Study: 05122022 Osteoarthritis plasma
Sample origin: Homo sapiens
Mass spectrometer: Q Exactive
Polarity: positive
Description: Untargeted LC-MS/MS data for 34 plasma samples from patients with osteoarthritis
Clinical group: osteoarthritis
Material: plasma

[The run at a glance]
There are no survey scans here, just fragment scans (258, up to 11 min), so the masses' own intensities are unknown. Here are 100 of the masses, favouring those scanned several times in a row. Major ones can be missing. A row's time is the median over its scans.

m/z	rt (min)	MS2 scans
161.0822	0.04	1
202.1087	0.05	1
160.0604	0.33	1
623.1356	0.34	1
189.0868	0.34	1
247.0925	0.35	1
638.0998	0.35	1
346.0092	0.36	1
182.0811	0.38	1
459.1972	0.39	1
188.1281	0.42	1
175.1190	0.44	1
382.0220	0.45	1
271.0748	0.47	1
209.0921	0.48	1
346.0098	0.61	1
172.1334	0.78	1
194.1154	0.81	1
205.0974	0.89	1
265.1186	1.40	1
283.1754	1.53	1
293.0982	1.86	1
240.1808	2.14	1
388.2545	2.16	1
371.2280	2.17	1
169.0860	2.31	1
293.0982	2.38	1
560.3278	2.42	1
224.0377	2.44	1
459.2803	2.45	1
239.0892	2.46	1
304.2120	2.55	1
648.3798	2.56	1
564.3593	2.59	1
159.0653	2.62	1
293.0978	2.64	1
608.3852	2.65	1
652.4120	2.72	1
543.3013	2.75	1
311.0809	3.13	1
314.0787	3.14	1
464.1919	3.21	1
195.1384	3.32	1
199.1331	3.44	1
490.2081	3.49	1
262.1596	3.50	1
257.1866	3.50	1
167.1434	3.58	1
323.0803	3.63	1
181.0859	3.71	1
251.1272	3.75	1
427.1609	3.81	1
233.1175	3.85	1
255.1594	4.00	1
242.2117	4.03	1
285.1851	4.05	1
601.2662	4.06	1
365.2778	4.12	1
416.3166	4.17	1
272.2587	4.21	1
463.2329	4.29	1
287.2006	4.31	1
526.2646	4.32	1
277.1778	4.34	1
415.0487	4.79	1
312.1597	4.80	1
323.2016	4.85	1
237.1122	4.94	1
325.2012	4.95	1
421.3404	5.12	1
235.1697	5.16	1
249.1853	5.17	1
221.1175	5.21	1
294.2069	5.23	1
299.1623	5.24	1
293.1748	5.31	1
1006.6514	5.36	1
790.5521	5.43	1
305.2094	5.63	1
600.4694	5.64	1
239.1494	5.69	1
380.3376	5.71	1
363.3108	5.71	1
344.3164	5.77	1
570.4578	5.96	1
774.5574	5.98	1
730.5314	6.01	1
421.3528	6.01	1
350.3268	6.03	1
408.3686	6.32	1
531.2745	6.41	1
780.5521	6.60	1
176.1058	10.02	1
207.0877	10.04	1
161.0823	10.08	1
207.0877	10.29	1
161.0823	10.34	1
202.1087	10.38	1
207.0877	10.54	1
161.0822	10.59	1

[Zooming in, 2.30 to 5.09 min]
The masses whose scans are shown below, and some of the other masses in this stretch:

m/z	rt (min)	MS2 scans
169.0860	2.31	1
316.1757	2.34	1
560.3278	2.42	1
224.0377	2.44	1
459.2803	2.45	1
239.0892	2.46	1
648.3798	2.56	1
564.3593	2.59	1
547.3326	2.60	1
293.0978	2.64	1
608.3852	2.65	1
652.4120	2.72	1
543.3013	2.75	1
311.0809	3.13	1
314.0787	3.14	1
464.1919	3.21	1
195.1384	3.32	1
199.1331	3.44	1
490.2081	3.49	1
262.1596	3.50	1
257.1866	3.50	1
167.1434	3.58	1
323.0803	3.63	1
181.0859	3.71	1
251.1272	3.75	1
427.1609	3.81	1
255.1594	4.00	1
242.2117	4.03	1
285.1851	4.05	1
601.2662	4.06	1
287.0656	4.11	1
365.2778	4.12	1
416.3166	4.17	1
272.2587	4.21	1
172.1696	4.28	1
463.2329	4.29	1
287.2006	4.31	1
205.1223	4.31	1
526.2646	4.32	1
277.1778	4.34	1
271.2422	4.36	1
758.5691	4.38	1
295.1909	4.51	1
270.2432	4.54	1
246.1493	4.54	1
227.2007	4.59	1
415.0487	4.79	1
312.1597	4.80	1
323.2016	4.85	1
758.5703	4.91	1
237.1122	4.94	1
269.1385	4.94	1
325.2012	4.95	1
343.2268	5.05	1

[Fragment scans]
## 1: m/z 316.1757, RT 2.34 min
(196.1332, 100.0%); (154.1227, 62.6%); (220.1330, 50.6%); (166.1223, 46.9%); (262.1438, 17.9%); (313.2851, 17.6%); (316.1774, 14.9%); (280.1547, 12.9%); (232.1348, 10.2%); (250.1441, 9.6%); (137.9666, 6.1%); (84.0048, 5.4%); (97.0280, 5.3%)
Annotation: C15H26NO6+; most likely C15H25NO6 as [M+H]+. No structure assigned. (p = 0.85).
Annotated peaks: 316.1774: C15H26NO6+ precursor; 280.1547: C15H22NO4+; 262.1438: C15H20NO3+; 250.1441: C14H20NO3+; 220.1330: C13H18NO2+; 196.1332: C11H18NO2+; 166.1223: C10H16NO+; 154.1227: C9H16NO+; 97.0280: C5H5O2+

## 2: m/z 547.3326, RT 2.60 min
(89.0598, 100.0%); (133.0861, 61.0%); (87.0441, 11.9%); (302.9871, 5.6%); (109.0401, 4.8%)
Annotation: Likely dodecaethylene glycol, OCCOCCOCCOCCOCCOCCOCCOCCOCCOCCOCCOCCO (C24H50O13, [M+H]+). (p = 0.83).
Structure candidates for C24H50O13 [M+H]+, most likely first: 83% dodecaethylene glycol, OCCOCCOCCOCCOCCOCCOCCOCCOCCOCCOCCOCCO; 17% other
Annotated peaks: 133.0861: C6H13O3+; 89.0598: C4H9O2+; 87.0441: C4H7O2+

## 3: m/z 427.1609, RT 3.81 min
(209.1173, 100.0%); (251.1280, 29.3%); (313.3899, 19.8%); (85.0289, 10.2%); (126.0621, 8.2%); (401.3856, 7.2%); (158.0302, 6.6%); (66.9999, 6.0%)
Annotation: The ion is C20H27O10+. A better scan would help confirm this. (p = 0.95).
Annotated peaks: 251.1280: C14H19O4+; 209.1173: C12H17O3+; 85.0289: C4H5O2+

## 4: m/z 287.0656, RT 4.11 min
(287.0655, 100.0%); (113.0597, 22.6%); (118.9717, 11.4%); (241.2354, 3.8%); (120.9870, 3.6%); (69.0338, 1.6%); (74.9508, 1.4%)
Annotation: Fragments with one fitting formula: 113.0597 C6H9O2+, 69.0338 C4H5O+. No formula scored well. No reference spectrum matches.

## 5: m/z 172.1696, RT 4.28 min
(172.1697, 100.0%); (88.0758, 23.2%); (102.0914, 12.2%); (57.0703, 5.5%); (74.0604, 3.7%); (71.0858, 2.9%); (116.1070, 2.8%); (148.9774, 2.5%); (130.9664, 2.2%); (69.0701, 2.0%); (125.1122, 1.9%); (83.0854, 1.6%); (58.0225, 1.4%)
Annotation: C10H22NO+; most likely C10H21NO as [M+H]+. No structure assigned. (p = 0.98).
Structure candidates for C10H21NO [M+H]+, most likely first: 49% Decanamide, CCCCCCCCCC(N)=O; 51% other
Annotated peaks: 172.1697: C10H22NO+ precursor; 116.1070: C6H14NO+; 102.0914: C5H12NO+; 88.0758: C4H10NO+; 83.0854: C6H11+; 74.0604: C3H8NO+; 71.0858: C5H11+; 69.0701: C5H9+; 57.0703: C4H9+

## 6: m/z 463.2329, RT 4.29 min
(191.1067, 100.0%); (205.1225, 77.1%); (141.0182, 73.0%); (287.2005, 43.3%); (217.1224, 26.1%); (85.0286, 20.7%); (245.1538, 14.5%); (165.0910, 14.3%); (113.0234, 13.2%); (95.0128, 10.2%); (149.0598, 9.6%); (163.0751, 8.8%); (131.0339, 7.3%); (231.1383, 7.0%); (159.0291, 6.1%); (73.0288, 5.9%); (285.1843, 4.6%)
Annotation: The ion is C25H35O8+. (p = 0.98).
Annotated peaks: 287.2005: C19H27O2+; 285.1843: C19H25O2+; 245.1538: C16H21O2+; 231.1383: C15H19O2+; 217.1224: C14H17O2+; 205.1225: C13H17O2+; 191.1067: C12H15O2+; 165.0910: C10H13O2+; 163.0751: C10H11O2+; 159.0291: C6H7O5+; 149.0598: C9H9O2+; 141.0182: C6H5O4+; 131.0339: C5H7O4+; 113.0234: C5H5O3+; 95.0128: C5H3O2+; 85.0286: C4H5O2+; 73.0288: C3H5O2+

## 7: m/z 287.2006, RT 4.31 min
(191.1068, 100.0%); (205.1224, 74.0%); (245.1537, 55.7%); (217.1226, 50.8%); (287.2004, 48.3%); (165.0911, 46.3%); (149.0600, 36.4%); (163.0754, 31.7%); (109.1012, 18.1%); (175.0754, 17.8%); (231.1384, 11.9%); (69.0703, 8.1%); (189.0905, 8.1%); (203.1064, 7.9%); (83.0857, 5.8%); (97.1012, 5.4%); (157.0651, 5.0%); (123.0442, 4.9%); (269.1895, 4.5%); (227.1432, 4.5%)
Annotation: The ion is C19H27O2+. (p = 0.99).
Annotated peaks: 287.2004: C19H27O2+ precursor; 269.1895: C19H25O+; 245.1537: C16H21O2+; 231.1384: C15H19O2+; 227.1432: C16H19O+; 217.1226: C14H17O2+; 205.1224: C13H17O2+; 203.1064: C13H15O2+; 191.1068: C12H15O2+; 189.0905: C12H13O2+; 175.0754: C11H11O2+; 165.0911: C10H13O2+; 163.0754: C10H11O2+; 157.0651: C11H9O+; 149.0600: C9H9O2+; 123.0442: C7H7O2+; 109.1012: C8H13+; 97.1012: C7H13+; 83.0857: C6H11+; 69.0703: C5H9+

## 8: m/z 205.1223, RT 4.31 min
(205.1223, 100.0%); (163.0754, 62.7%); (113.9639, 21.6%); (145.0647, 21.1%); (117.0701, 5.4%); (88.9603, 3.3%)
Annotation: C13H17O2+; most likely C13H16O2 as [M+H]+. No structure assigned. (p = 0.91).
Annotated peaks: 205.1223: C13H17O2+ precursor; 163.0754: C10H11O2+; 145.0647: C10H9O+; 117.0701: C9H9+

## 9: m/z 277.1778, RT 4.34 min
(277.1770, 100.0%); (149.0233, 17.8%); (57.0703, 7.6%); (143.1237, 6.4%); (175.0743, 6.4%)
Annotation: Best ion formula, uncertain: C15H26NaO3+.

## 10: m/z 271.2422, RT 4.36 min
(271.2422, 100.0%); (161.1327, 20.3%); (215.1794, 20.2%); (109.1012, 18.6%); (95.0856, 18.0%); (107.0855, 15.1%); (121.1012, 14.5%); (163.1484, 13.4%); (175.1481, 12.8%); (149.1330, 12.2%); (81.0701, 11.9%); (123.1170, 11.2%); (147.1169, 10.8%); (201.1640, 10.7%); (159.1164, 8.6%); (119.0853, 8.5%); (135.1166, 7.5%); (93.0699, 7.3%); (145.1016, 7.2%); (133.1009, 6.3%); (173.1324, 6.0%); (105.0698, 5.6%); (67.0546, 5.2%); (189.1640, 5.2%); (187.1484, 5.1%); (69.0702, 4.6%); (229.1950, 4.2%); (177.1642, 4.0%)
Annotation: The ion is C20H31+. (p = 1.00).
Annotated peaks: 271.2422: C20H31+ precursor; 229.1950: C17H25+; 215.1794: C16H23+; 201.1640: C15H21+; 189.1640: C14H21+; 187.1484: C14H19+; 177.1642: C13H21+; 175.1481: C13H19+; 173.1324: C13H17+; 163.1484: C12H19+; 161.1327: C12H17+; 159.1164: C12H15+; 149.1330: C11H17+; 147.1169: C11H15+; 145.1016: C11H13+; 135.1166: C10H15+; 133.1009: C10H13+; 123.1170: C9H15+; 121.1012: C9H13+; 119.0853: C9H11+; 109.1012: C8H13+; 107.0855: C8H11+; 105.0698: C8H9+; 95.0856: C7H11+; 93.0699: C7H9+; 81.0701: C6H9+; 69.0702: C5H9+; 67.0546: C5H7+

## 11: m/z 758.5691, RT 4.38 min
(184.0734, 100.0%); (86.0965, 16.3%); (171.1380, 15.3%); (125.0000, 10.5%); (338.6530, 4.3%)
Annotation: Lipid: PC 34:2 (C42H80NO8P, [M+H]+).
Annotated peaks: 184.0734: C5H15NO4P+; 171.1380: C10H19O2+; 125.0000: C2H6O4P+; 86.0965: C5H12N+

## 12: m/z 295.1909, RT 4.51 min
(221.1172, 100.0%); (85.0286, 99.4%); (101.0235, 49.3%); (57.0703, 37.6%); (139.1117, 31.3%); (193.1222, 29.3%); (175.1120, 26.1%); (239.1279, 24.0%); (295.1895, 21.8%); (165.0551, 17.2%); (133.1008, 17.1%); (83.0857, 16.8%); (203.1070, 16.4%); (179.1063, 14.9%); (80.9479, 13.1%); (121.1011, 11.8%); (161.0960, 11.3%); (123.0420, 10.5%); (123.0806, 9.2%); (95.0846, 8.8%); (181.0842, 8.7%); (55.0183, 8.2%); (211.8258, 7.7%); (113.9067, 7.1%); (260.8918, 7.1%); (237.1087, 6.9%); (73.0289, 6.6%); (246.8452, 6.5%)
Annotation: C17H27O4+; most likely C17H26O4 as [M+H]+. No structure assigned. (p = 0.86).
Annotated peaks: 295.1895: C17H27O4+ precursor; 239.1279: C13H19O4+; 221.1172: C13H17O3+; 193.1222: C12H17O2+; 179.1063: C11H15O2+; 175.1120: C12H15O+; 165.0551: C9H9O3+; 161.0960: C11H13O+; 139.1117: C9H15O+; 133.1008: C10H13+; 123.0806: C8H11O+; 121.1011: C9H13+; 101.0235: C4H5O3+; 85.0286: C4H5O2+; 83.0857: C6H11+; 73.0289: C3H5O2+; 57.0703: C4H9+; 55.0183: C3H3O+

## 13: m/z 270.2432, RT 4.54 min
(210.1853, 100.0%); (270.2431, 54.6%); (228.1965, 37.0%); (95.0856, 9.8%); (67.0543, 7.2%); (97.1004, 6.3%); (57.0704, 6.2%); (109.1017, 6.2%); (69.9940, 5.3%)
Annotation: The ion is C16H32NO2+. (p = 1.00).
Annotated peaks: 270.2431: C16H32NO2+ precursor; 228.1965: C13H26NO2+; 210.1853: C13H24NO+; 109.1017: C8H13+; 97.1004: C7H13+; 95.0856: C7H11+; 67.0543: C5H7+; 57.0704: C4H9+

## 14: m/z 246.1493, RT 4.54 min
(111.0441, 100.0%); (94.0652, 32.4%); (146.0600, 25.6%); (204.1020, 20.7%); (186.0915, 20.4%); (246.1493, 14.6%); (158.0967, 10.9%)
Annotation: C15H20NO2+; most likely C15H19NO2 as [M+H]+. No structure assigned. (p = 0.82).
Annotated peaks: 246.1493: C15H20NO2+ precursor; 204.1020: C12H14NO2+; 186.0915: C12H12NO+; 158.0967: C11H12N+; 146.0600: C9H8NO+; 111.0441: C6H7O2+; 94.0652: C6H8N+

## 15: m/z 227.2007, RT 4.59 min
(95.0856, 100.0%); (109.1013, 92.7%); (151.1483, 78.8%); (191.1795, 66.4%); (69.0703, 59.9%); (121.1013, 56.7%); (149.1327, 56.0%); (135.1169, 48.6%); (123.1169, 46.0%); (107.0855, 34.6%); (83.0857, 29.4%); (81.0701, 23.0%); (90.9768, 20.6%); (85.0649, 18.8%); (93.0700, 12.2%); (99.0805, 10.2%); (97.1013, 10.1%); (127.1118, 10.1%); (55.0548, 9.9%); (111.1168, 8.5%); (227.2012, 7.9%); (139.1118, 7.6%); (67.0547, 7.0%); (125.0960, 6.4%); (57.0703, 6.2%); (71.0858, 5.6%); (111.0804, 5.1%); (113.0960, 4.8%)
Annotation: C14H27O2+; most likely C14H26O2 as [M+H]+. No structure assigned. (p = 0.96).
Annotated peaks: 227.2012: C14H27O2+ precursor; 191.1795: C14H23+; 151.1483: C11H19+; 149.1327: C11H17+; 139.1118: C9H15O+; 127.1118: C8H15O+; 125.0960: C8H13O+; 123.1169: C9H15+; 121.1013: C9H13+; 113.0960: C7H13O+; 111.1168: C8H15+; 111.0804: C7H11O+; 109.1013: C8H13+; 107.0855: C8H11+; 99.0805: C6H11O+; 97.1013: C7H13+; 95.0856: C7H11+; 93.0700: C7H9+; 85.0649: C5H9O+; 83.0857: C6H11+; 81.0701: C6H9+; 71.0858: C5H11+; 69.0703: C5H9+; 67.0547: C5H7+; 57.0703: C4H9+; 55.0548: C4H7+

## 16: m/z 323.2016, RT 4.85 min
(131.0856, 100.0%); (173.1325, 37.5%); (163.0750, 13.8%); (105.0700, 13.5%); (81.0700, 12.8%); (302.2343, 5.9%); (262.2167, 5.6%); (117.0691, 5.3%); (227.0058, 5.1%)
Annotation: The ion is C22H27O2+. (p = 0.99).
Annotated peaks: 173.1325: C13H17+; 163.0750: C10H11O2+; 131.0856: C10H11+; 117.0691: C9H9+; 105.0700: C8H9+; 81.0700: C6H9+

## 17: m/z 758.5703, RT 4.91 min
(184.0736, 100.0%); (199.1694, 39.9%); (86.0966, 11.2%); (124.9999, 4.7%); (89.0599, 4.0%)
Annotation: Lipid: PC 34:2 (C42H80NO8P, [M+H]+).
Annotated peaks: 199.1694: C12H23O2+; 184.0736: C5H15NO4P+; 124.9999: C2H6O4P+; 86.0966: C5H12N+

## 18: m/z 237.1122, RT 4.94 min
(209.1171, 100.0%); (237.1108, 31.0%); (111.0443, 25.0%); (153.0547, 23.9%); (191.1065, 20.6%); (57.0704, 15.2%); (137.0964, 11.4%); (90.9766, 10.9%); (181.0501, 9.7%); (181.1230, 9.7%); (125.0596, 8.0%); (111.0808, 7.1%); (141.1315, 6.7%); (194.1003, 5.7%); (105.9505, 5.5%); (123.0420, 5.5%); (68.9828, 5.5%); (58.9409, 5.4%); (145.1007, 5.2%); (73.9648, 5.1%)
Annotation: The ion is C13H17O4+. (p = 0.99).
Annotated peaks: 237.1108: C13H17O4+ precursor; 209.1171: C12H17O3+; 191.1065: C12H15O2+; 181.1230: C11H17O2+; 181.0501: C9H9O4+; 153.0547: C8H9O3+; 145.1007: C11H13+; 137.0964: C9H13O+; 125.0596: C7H9O2+; 111.0808: C7H11O+; 111.0443: C6H7O2+; 57.0704: C4H9+

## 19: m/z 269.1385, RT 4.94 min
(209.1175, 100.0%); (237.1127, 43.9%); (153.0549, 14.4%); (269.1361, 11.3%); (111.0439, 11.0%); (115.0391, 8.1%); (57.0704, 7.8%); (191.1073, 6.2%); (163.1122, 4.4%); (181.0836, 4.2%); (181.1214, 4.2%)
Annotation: C14H21O5+; most likely C14H20O5 as [M+H]+. No structure assigned. (p = 0.98).
Structure candidates for C14H20O5 [M+H]+, most likely first: 18% methyl 5-(4,4-dimethyl-2,6-dioxocyclohexyl)-5-oxopentanoate, COC(=O)CCCC(=O)C1C(=O)CC(C)(C)CC1=O; 12% COC(=O)CC1CCOC(=O)C12CC(C)(C)CC2=O; 4% COC(=O)CCC(O)=C1C(=O)CC(C)(C)C(C)C1=O (in silico); 66% other
Annotated peaks: 269.1361: C14H21O5+ precursor; 237.1127: C13H17O4+; 209.1175: C12H17O3+; 191.1073: C12H15O2+; 181.1214: C11H17O2+; 163.1122: C11H15O+; 153.0549: C8H9O3+; 115.0391: C5H7O3+; 111.0439: C6H7O2+; 57.0704: C4H9+

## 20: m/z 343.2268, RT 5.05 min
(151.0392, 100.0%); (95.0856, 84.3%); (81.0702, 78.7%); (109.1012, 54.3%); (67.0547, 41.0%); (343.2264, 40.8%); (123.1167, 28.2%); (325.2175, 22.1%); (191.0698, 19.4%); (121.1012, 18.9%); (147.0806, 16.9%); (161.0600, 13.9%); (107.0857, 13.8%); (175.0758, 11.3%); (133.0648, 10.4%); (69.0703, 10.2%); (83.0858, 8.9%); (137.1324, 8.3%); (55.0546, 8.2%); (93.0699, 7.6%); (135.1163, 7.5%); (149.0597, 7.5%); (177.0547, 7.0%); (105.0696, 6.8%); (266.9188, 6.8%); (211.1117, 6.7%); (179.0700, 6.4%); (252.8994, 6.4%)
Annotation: Tentative: 2-Hydroxy-6-[(8Z,11Z)-8,11,14-pentadecatrien-1-yl]benzoic acid (C22H30O3, [M+H]+), C=CCC=CCC=CCCCCCCCc1cccc(O)c1C(=O)O, or a close isomer. Branching and double-bond position are not determined by this spectrum.
Annotated peaks: 343.2264: C22H31O3+ precursor; 325.2175: C22H29O2+; 191.0698: C11H11O3+; 179.0700: C10H11O3+; 177.0547: C10H9O3+; 175.0758: C11H11O2+; 161.0600: C10H9O2+; 151.0392: C8H7O3+; 149.0597: C9H9O2+; 147.0806: C10H11O+; 135.1163: C10H15+; 133.0648: C9H9O+; 123.1167: C9H15+; 121.1012: C9H13+; 109.1012: C8H13+; 107.0857: C8H11+; 105.0696: C8H9+; 95.0856: C7H11+; 93.0699: C7H9+; 81.0702: C6H9+

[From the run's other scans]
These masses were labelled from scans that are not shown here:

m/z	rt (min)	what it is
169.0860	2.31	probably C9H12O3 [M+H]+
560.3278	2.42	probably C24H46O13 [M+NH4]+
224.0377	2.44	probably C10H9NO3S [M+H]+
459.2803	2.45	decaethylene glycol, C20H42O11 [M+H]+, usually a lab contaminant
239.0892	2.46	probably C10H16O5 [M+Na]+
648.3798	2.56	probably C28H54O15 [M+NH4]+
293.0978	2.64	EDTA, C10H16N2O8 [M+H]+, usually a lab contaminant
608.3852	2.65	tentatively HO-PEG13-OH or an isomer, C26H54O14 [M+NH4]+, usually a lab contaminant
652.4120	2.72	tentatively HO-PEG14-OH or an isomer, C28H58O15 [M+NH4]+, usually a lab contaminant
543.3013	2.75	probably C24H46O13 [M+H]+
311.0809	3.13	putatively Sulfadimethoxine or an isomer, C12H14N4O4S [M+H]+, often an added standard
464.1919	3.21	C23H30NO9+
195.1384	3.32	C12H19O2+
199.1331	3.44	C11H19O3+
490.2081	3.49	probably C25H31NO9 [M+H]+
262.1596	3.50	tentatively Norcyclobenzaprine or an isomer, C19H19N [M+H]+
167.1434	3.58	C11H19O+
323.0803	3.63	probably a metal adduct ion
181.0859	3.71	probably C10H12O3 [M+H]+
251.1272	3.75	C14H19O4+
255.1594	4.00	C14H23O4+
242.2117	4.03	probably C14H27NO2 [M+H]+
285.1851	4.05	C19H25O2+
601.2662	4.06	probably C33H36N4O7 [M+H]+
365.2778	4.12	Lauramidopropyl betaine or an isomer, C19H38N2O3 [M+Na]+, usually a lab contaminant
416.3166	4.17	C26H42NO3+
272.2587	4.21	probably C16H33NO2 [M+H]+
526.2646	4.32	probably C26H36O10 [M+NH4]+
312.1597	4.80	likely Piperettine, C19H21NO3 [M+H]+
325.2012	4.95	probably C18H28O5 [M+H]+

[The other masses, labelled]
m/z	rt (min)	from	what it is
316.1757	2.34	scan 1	probably C15H25NO6 [M+H]+
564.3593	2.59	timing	probably [M+NH4]+ of the molecule that gives 547.3326 (likely dodecaethylene glycol), usually a lab contaminant
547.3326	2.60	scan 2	likely dodecaethylene glycol, C24H50O13 [M+H]+, usually a lab contaminant
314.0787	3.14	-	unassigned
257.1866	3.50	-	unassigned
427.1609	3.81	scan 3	probably C20H27O10+
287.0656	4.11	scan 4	unassigned
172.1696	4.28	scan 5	probably C10H21NO [M+H]+
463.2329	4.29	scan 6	C25H35O8+
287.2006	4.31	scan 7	C19H27O2+
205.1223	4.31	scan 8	probably C13H16O2 [M+H]+
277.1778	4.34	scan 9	tentatively C15H26NaO3+
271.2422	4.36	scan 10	C20H31+
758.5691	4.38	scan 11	PC 34:2, C42H80NO8P [M+H]+
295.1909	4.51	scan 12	probably C17H26O4 [M+H]+
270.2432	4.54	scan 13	C16H32NO2+
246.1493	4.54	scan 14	probably C15H19NO2 [M+H]+
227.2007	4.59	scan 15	probably C14H26O2 [M+H]+
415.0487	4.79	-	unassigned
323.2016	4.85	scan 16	C22H27O2+
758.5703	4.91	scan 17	PC 34:2, C42H80NO8P [M+H]+
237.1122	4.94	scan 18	C13H17O4+
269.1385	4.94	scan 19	probably C14H20O5 [M+H]+
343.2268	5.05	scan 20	tentatively 2-Hydroxy-6-[(8Z,11Z)-8,11,14-pentadecatrien-1-yl]benzoic acid or an isomer, C22H30O3 [M+H]+

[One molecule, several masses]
- At 2.60 min, 2 masses probably come from one molecule, likely dodecaethylene glycol (C24H50O13), usually a lab contaminant: 547.3326 [M+H]+ and 564.3593 [M+NH4]+.